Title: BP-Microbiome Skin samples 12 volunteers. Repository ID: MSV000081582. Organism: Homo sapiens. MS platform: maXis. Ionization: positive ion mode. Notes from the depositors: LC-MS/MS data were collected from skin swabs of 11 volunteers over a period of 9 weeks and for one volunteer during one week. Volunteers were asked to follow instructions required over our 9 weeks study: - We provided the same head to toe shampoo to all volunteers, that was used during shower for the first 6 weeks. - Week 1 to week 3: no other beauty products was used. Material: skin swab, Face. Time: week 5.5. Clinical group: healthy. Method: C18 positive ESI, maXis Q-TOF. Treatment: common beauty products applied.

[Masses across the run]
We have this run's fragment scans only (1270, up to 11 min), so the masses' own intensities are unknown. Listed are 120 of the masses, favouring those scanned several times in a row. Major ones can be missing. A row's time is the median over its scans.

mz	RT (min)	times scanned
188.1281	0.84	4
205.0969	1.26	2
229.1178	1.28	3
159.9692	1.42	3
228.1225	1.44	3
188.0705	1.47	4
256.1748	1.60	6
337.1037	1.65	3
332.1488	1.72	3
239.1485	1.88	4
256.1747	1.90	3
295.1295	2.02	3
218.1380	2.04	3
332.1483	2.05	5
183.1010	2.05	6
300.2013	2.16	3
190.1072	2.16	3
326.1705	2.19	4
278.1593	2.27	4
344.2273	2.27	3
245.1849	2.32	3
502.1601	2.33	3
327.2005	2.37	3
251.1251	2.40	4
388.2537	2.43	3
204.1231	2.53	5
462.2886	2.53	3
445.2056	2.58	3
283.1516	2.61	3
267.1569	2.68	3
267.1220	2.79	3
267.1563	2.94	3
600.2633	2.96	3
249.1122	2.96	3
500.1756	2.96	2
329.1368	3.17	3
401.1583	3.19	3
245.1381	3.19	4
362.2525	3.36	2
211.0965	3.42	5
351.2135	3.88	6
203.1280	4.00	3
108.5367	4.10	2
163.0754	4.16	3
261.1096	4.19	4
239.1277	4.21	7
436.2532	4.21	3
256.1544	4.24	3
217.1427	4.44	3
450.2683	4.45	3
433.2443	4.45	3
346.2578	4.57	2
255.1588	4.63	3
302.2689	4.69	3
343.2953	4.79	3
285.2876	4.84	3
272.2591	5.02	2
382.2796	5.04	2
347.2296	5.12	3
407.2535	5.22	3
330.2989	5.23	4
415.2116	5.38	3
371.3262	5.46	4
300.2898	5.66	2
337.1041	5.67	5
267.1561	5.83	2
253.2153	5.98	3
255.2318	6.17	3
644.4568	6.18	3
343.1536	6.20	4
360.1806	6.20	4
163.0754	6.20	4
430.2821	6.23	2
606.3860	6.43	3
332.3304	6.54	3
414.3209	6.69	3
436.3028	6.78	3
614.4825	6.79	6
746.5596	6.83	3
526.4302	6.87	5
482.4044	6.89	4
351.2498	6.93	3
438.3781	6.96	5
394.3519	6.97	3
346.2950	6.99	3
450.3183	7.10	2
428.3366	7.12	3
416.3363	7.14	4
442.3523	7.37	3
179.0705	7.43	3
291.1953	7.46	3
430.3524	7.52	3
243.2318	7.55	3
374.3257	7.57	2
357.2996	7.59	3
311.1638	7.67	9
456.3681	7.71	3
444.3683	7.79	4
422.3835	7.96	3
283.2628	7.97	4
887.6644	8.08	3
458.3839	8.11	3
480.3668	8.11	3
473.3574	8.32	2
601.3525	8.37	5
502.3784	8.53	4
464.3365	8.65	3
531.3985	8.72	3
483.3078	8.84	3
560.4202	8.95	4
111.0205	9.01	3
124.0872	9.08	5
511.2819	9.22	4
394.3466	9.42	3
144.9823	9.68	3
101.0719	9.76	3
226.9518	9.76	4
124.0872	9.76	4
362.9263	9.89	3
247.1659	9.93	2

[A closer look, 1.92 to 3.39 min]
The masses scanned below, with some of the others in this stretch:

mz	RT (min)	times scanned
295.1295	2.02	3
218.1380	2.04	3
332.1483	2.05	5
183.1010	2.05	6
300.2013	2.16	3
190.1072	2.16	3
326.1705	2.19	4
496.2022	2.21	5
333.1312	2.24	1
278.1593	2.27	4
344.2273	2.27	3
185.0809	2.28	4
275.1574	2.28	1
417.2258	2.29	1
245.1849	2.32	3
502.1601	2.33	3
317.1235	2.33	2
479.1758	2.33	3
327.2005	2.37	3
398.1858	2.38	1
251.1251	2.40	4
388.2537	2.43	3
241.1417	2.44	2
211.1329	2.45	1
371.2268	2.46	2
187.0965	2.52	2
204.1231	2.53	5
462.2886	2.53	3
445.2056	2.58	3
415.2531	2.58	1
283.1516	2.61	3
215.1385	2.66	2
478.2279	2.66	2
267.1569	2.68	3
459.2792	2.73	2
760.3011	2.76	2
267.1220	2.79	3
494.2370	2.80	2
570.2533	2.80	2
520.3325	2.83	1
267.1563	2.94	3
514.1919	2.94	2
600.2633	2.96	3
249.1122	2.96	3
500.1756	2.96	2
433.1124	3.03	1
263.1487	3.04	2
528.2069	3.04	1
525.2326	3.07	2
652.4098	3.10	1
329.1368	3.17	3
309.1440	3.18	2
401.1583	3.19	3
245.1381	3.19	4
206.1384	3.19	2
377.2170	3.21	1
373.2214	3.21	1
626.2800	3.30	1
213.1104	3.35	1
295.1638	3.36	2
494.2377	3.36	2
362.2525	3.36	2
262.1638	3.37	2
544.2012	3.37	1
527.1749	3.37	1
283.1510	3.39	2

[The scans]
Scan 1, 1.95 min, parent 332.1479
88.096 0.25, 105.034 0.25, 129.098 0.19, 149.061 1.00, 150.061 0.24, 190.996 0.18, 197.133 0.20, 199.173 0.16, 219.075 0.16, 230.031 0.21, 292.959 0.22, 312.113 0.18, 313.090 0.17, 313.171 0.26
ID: Tentative composition C18H22NO5+. A better scan would help confirm this.

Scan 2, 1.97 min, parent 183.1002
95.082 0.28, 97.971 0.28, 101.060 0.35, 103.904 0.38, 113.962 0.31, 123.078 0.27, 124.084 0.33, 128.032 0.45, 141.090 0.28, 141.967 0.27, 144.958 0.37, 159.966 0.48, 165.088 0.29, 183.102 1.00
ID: The ion is C10H15O3+. A better scan would help confirm this. Much of the strong signal is not assigned to this ion.

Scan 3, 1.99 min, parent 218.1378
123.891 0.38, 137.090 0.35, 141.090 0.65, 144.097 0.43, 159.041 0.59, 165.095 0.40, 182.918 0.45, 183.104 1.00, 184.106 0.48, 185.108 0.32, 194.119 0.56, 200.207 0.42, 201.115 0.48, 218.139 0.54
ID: The ion is C10H20NO4+. A better scan would help confirm this. Much of the strong signal is not assigned to this ion.

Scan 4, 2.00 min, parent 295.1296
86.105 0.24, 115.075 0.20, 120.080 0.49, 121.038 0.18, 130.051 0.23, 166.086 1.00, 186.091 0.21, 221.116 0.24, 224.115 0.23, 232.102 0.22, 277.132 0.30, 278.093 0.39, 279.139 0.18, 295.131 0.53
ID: Tentatively Glutamylphenylalanine, NC(CCC(=O)NC(Cc1ccccc1)C(=O)O)C(=O)O (C14H18N2O5, [M+H]+). Estimated probability 0.62. Likely class: Carboxylic acids and derivatives.
Peak assignments: 115.075 = C6H11O2+ | 120.080 = C8H10N+ | 130.051 = C5H8NO3+ | 166.086 = C9H12NO2+ | 186.091 = C12H12NO+ | 221.116 = C13H17O3+ (CH2N2O2 lost) | 295.131 = C14H19N2O5+ (precursor)
Chance of each structure for C14H18N2O5 [M+H]+: Glutamylphenylalanine, NC(CCC(=O)NC(Cc1ccccc1)C(=O)O)C(=O)O: 62% | not listed: 38%

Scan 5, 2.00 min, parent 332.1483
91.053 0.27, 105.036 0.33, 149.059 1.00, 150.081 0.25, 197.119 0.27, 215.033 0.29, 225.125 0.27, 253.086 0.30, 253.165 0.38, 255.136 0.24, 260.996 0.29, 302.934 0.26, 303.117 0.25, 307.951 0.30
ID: Tentative composition C18H22NO5+. A better scan would help confirm this. Much of the strong signal is not assigned to this ion.

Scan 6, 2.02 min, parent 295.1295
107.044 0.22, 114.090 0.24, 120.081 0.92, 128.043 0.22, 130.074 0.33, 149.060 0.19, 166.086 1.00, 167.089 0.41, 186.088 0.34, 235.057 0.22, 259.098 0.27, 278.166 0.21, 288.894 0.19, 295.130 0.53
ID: Tentatively Glutamylphenylalanine, NC(CCC(=O)NC(Cc1ccccc1)C(=O)O)C(=O)O (C14H18N2O5, [M+H]+). Estimated probability 0.62. Likely class: Carboxylic acids and derivatives.
Peak assignments: 107.044 = C2H7N2O3+ | 120.081 = C8H10N+ | 149.060 = C9H9O2+ | 166.086 = C9H12NO2+ | 295.130 = C14H19N2O5+ (precursor)
Chance of each structure for C14H18N2O5 [M+H]+: Glutamylphenylalanine, NC(CCC(=O)NC(Cc1ccccc1)C(=O)O)C(=O)O: 62% | not listed: 38%

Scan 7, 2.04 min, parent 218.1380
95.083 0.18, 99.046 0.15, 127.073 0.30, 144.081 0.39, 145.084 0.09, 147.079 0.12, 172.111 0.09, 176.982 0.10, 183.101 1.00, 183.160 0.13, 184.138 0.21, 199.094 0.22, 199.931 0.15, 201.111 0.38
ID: Tentative composition C10H20NO4+.

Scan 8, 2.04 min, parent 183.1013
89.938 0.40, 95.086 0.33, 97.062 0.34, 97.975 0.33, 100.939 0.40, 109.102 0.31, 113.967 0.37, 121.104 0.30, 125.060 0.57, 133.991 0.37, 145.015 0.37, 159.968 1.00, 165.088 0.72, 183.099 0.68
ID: Fragments with one fitting formula: 109.102 C8H13+, 95.086 C7H11+.

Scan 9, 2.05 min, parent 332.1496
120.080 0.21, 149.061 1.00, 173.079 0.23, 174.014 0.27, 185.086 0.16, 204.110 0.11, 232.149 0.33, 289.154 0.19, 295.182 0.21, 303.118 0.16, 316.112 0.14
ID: Tentative composition C18H22NO5+.

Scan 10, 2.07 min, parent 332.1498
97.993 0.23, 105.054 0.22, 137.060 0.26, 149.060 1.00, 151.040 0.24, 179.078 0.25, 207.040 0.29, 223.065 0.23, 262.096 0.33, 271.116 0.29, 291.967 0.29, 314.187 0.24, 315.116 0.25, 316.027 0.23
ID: Tentative composition C18H22NO5+. A better scan would help confirm this. Much of the strong signal is not assigned to this ion.

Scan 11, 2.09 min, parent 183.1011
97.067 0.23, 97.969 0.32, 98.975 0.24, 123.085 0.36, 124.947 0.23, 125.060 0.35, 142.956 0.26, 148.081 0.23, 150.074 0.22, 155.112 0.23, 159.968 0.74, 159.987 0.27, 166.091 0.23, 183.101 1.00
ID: Tentative composition C10H15O3+. Much of the strong signal is not assigned to this ion.

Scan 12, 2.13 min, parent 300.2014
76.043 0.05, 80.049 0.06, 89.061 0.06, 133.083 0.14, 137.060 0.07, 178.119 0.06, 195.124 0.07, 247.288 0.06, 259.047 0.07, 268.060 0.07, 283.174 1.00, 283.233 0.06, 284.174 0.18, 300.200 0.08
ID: Neutral losses: NH3 to 283.174.

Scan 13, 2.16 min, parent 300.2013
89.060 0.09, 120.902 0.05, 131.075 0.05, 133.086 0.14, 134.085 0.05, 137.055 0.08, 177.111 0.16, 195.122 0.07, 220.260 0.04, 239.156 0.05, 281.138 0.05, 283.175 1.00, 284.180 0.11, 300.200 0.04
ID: Neutral losses: NH3 to 283.175. Fragments with one fitting formula: 89.060 C4H9O2+.

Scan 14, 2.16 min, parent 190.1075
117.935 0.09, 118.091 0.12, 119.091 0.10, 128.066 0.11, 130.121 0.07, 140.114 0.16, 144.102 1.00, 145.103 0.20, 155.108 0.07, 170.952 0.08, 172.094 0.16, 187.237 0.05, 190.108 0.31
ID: The ion is C8H16NO4+. A better scan would help confirm this. Estimated probability 0.97.
Peak assignments: 144.102 = C7H14NO2+ (CH2O2 lost) | 190.108 = C8H16NO4+ (precursor)

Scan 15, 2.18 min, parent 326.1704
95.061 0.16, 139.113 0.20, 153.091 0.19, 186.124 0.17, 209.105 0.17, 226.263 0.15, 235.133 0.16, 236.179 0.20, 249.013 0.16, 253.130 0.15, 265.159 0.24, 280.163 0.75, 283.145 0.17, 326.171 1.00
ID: Likely formula C15H23N3O5 ([M+H]+, ion C15H24N3O5+). Estimated probability 0.76. Likely class: Carboxylic acids and derivatives. A better scan would help confirm this.
Peak assignments: 95.061 = C5H7N2+ | 139.113 = C9H15O+ | 153.091 = C9H13O2+ | 186.124 = C8H16N3O2+ | 235.133 = C14H19O3+ (CH5N3O2 lost) | 280.163 = C14H22N3O3+ (CH2O2 lost) | 326.171 = C15H24N3O5+ (precursor)
Chance of each structure for C15H23N3O5 [M+H]+: O=C(O)CCCCCCCC(=O)NC(Cc1cnc[nH]1)C(=O)O (in silico): 14% | not listed: 86%

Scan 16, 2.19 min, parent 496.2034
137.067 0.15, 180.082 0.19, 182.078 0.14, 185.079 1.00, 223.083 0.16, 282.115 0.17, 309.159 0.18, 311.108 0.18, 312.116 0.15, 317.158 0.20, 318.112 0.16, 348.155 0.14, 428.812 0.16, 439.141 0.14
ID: Likely formula C20H30O13 ([M+NH4]+, ion C20H34NO13+). A better scan would help confirm this. Estimated probability 0.83.
Peak assignments: 180.082 = C13H10N+ | 185.079 = C9H13O4+ | 282.115 = C10H20NO8+ | 317.158 = C15H25O7+ | 439.141 = C17H27O13+ (C3H7N lost)
Chance of each structure for C20H30O13 [M+NH4]+: COc1cc(OC2OC(COC3OCC(O)C(O)C3O)C(O)C(O)C2O)cc(OC)c1OC: 12% | COc1cc(OC2OC(COC3OC(CO)C(O)C3O)C(O)C(O)C2O)cc(OC)c1OC: 7% | Kelampayoside A, COc1cc(OC2OC(COC3OCC(O)(CO)C3O)C(O)C(O)C2O)cc(OC)c1OC: 5% | not listed: 76%

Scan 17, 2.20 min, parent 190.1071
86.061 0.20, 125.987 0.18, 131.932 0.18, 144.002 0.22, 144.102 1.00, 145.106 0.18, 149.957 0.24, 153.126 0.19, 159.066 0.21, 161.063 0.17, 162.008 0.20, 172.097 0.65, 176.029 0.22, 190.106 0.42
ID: The ion is C8H16NO4+. Estimated probability 0.99.
Peak assignments: 86.061 = C4H8NO+ | 144.102 = C7H14NO2+ (CH2O2 lost) | 159.066 = C7H11O4+ (CH5N lost) | 172.097 = C8H14NO3+ (H2O lost) | 190.106 = C8H16NO4+ (precursor)

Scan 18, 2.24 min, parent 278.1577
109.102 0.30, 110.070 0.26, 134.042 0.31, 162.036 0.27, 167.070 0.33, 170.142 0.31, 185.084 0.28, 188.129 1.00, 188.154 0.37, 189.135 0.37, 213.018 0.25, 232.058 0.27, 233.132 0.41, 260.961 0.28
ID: Fragments with one fitting formula: 109.102 C8H13+.

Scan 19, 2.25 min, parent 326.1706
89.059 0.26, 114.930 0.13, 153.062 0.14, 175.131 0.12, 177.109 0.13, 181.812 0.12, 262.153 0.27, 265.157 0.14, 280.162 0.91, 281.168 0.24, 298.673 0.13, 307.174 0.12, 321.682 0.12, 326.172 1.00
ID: Tentative composition C15H24N3O5+. A better scan would help confirm this.

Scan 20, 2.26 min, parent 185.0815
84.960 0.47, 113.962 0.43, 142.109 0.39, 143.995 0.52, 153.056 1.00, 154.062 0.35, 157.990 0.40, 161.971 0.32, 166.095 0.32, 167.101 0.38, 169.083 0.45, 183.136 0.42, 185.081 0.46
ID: The ion is C9H13O4+. A better scan would help confirm this. Much of the strong signal is not assigned to this ion.

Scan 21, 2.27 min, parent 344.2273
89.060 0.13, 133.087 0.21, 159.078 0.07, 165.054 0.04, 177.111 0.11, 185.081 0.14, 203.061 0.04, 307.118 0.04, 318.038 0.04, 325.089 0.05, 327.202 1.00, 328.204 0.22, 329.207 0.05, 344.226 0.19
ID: C14H30O8, seen as [M+NH4]+; assigned to heptaethylene glycol, OCCOCCOCCOCCOCCOCCOCCO. Estimated probability 0.91. Likely class: Organooxygen compounds. A better scan would help confirm this.
Peak assignments: 89.060 = C4H9O2+ from *CCOCCO | 133.087 = C6H13O3+ from *CCOCCOCCO | 165.054 = C9H9O3+ | 177.111 = C8H17O4+ from *CCOCCOCCOCCO | 185.081 = C9H13O4+ | 327.202 = C14H31O8+ (NH3 lost) | 344.226 = C14H34NO8+ (precursor)
Chance of each structure for C14H30O8 [M+NH4]+: heptaethylene glycol, OCCOCCOCCOCCOCCOCCOCCO: 91% | not listed: 9%

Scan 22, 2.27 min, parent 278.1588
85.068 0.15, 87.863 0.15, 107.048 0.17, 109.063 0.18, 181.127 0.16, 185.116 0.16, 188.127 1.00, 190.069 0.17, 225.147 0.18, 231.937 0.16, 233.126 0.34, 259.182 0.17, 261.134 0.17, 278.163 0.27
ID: Tentative formulas, best first: C12H24NO6+ 0.34.

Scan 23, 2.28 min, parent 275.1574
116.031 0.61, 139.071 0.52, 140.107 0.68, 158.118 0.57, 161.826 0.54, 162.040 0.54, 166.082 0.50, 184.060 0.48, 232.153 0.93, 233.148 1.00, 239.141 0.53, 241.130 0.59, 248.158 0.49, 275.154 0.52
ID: Neutral losses: C2H2O to 233.148, HNCO to 232.153.

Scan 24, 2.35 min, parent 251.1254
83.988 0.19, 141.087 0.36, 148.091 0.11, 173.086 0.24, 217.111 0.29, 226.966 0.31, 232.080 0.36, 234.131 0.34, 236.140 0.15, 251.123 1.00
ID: Tentative composition C12H20NaO4+. A better scan would help confirm this. Much of the strong signal is not assigned to this ion.

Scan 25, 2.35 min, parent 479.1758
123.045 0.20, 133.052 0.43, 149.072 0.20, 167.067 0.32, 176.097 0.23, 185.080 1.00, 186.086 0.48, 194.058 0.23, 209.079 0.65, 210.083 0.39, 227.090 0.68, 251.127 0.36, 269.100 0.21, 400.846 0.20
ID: Tentatively Kelampayoside A, COc1cc(OC2OC(COC3OCC(O)(CO)C3O)C(O)C(O)C2O)cc(OC)c1OC or a related isomer (C20H30O13, [M+H]+). Much of the strong signal is not assigned to this ion.

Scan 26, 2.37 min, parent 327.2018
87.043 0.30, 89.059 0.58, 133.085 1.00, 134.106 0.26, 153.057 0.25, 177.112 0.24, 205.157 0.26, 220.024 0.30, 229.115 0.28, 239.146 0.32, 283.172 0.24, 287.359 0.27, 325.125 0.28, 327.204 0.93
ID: Tentatively heptaethylene glycol, OCCOCCOCCOCCOCCOCCOCCO (C14H30O8, [M+H]+).

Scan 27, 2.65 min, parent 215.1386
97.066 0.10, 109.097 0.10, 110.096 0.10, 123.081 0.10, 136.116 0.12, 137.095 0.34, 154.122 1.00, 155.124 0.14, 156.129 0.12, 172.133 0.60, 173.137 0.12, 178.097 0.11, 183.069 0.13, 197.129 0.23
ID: Likely formula C10H18N2O3 ([M+H]+, ion C10H19N2O3+). Estimated probability 0.95.
Peak assignments: 97.066 = C6H9O+ | 110.096 = C7H12N+ | 123.081 = C8H11O+ (C2H8N2O2 lost) | 137.095 = C9H13O+ (CH6N2O2 lost) | 154.122 = C9H16NO+ (CH3NO2 lost) | 172.133 = C9H18NO2+ (HNCO lost) | 197.129 = C10H17N2O2+ (H2O lost)
Chance of each structure for C10H18N2O3 [M+H]+: Dethiobiotin, CC1NC(=O)NC1CCCCCC(=O)O: 37% | 2-[1-[(carbamoylamino)methyl]cyclohexyl]acetic acid, NC(=O)NCC1(CC(=O)O)CCCCC1: 16% | not listed: 47%

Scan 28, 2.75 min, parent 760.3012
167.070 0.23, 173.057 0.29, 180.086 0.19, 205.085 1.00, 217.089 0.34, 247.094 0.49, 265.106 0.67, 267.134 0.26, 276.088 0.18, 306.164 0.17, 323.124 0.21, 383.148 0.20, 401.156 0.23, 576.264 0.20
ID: The ion is C34H50NO18+. Estimated probability 1.00. Likely class: Lignan glycosides.
Peak assignments: 167.070 = C9H11O3+ | 180.086 = C6H14NO5+ | 205.085 = C12H13O3+ | 265.106 = C14H17O5+ | 276.088 = C14H14NO5+ | 383.148 = C22H23O6+

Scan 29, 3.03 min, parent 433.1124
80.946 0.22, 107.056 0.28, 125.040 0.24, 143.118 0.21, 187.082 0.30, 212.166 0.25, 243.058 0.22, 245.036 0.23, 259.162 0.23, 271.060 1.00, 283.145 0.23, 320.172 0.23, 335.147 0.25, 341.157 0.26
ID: Tentative composition C21H21O10+. A better scan would help confirm this. Much of the strong signal is not assigned to this ion.

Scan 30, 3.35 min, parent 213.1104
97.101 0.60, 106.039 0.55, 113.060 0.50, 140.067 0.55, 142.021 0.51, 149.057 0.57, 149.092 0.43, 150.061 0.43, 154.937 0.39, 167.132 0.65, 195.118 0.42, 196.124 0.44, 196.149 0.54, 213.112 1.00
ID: The ion is C9H18NaO4+. Another ion of the same compound would help confirm this.

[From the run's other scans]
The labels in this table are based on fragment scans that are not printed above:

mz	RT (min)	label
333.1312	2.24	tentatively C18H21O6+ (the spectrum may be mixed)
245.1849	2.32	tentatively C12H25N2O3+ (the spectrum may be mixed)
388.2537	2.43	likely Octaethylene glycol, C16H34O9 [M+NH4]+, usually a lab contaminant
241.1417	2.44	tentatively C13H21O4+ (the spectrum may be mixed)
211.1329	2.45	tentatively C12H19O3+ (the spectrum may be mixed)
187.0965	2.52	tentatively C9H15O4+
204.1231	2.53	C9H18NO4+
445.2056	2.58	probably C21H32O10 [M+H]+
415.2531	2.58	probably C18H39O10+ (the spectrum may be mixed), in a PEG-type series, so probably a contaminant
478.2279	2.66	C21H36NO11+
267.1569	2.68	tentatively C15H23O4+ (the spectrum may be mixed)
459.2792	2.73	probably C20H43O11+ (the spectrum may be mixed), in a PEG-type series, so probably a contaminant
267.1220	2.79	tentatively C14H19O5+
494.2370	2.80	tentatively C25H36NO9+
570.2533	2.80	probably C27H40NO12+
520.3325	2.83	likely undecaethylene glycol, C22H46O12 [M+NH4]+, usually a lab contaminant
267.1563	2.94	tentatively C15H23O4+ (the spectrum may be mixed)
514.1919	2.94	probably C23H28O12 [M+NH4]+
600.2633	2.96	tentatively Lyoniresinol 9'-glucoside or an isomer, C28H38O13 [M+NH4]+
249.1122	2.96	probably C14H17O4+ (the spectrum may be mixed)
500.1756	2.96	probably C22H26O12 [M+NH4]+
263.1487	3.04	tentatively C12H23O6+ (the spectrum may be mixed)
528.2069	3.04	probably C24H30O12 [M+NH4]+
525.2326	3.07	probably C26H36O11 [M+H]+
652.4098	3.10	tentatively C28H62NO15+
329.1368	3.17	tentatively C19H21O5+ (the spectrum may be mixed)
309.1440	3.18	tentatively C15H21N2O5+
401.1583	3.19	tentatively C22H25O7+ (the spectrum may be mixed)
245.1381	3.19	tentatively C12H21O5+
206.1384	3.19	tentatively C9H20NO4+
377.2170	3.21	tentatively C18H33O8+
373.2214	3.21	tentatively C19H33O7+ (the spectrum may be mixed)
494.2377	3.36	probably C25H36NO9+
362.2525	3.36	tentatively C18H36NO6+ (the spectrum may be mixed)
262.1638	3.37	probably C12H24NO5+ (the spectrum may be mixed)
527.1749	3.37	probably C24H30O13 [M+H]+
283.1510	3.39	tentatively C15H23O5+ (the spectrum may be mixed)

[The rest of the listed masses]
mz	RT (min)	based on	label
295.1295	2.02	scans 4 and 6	tentatively Glutamylphenylalanine, C14H18N2O5 [M+H]+
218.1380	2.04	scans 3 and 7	probably C10H20NO4+ (the spectrum may be mixed)
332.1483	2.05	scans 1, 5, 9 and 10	tentatively C18H22NO5+
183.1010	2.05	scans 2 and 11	probably C10H15O3+ (the spectrum may be mixed)
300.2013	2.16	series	probably an ethoxylated polymer, in a series with steps of C2H4O
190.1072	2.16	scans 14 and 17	probably C8H16NO4+
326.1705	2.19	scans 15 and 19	probably C15H23N3O5 [M+H]+
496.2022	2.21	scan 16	probably C20H30O13 [M+NH4]+
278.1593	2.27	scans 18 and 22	unlabelled
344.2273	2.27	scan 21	likely heptaethylene glycol, C14H30O8 [M+NH4]+, usually a lab contaminant
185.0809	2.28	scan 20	probably C9H13O4+ (the spectrum may be mixed)
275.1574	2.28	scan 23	unlabelled
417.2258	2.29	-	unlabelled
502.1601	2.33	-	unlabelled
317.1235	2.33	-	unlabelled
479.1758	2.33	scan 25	tentatively Kelampayoside A or an isomer, C20H30O13 [M+H]+ (the spectrum may be mixed)
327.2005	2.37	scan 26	tentatively heptaethylene glycol, C14H30O8 [M+H]+, usually a lab contaminant
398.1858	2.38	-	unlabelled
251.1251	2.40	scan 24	tentatively C12H20NaO4+ (the spectrum may be mixed)
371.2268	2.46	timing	probably [M+H]+ of the molecule that gives 388.2537 (likely Octaethylene glycol), usually a lab contaminant
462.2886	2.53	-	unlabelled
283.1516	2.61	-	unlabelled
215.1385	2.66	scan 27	probably C10H18N2O3 [M+H]+
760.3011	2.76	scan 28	C34H50NO18+
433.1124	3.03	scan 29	tentatively C21H21O10+ (the spectrum may be mixed)
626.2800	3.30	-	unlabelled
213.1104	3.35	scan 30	probably C9H18NaO4+
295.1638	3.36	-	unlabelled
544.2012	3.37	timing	probably [M+NH4]+ of the molecule that gives 527.1749 (C24H30O13)

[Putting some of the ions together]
- At 2.43 min, 2 masses probably come from one molecule, likely Octaethylene glycol (C16H34O9), usually a lab contaminant: 388.2537 [M+NH4]+ and 371.2268 [M+H]+.
- At 3.37 min, 2 masses probably come from one molecule, C24H30O13: 527.1749 [M+H]+ and 544.2012 [M+NH4]+.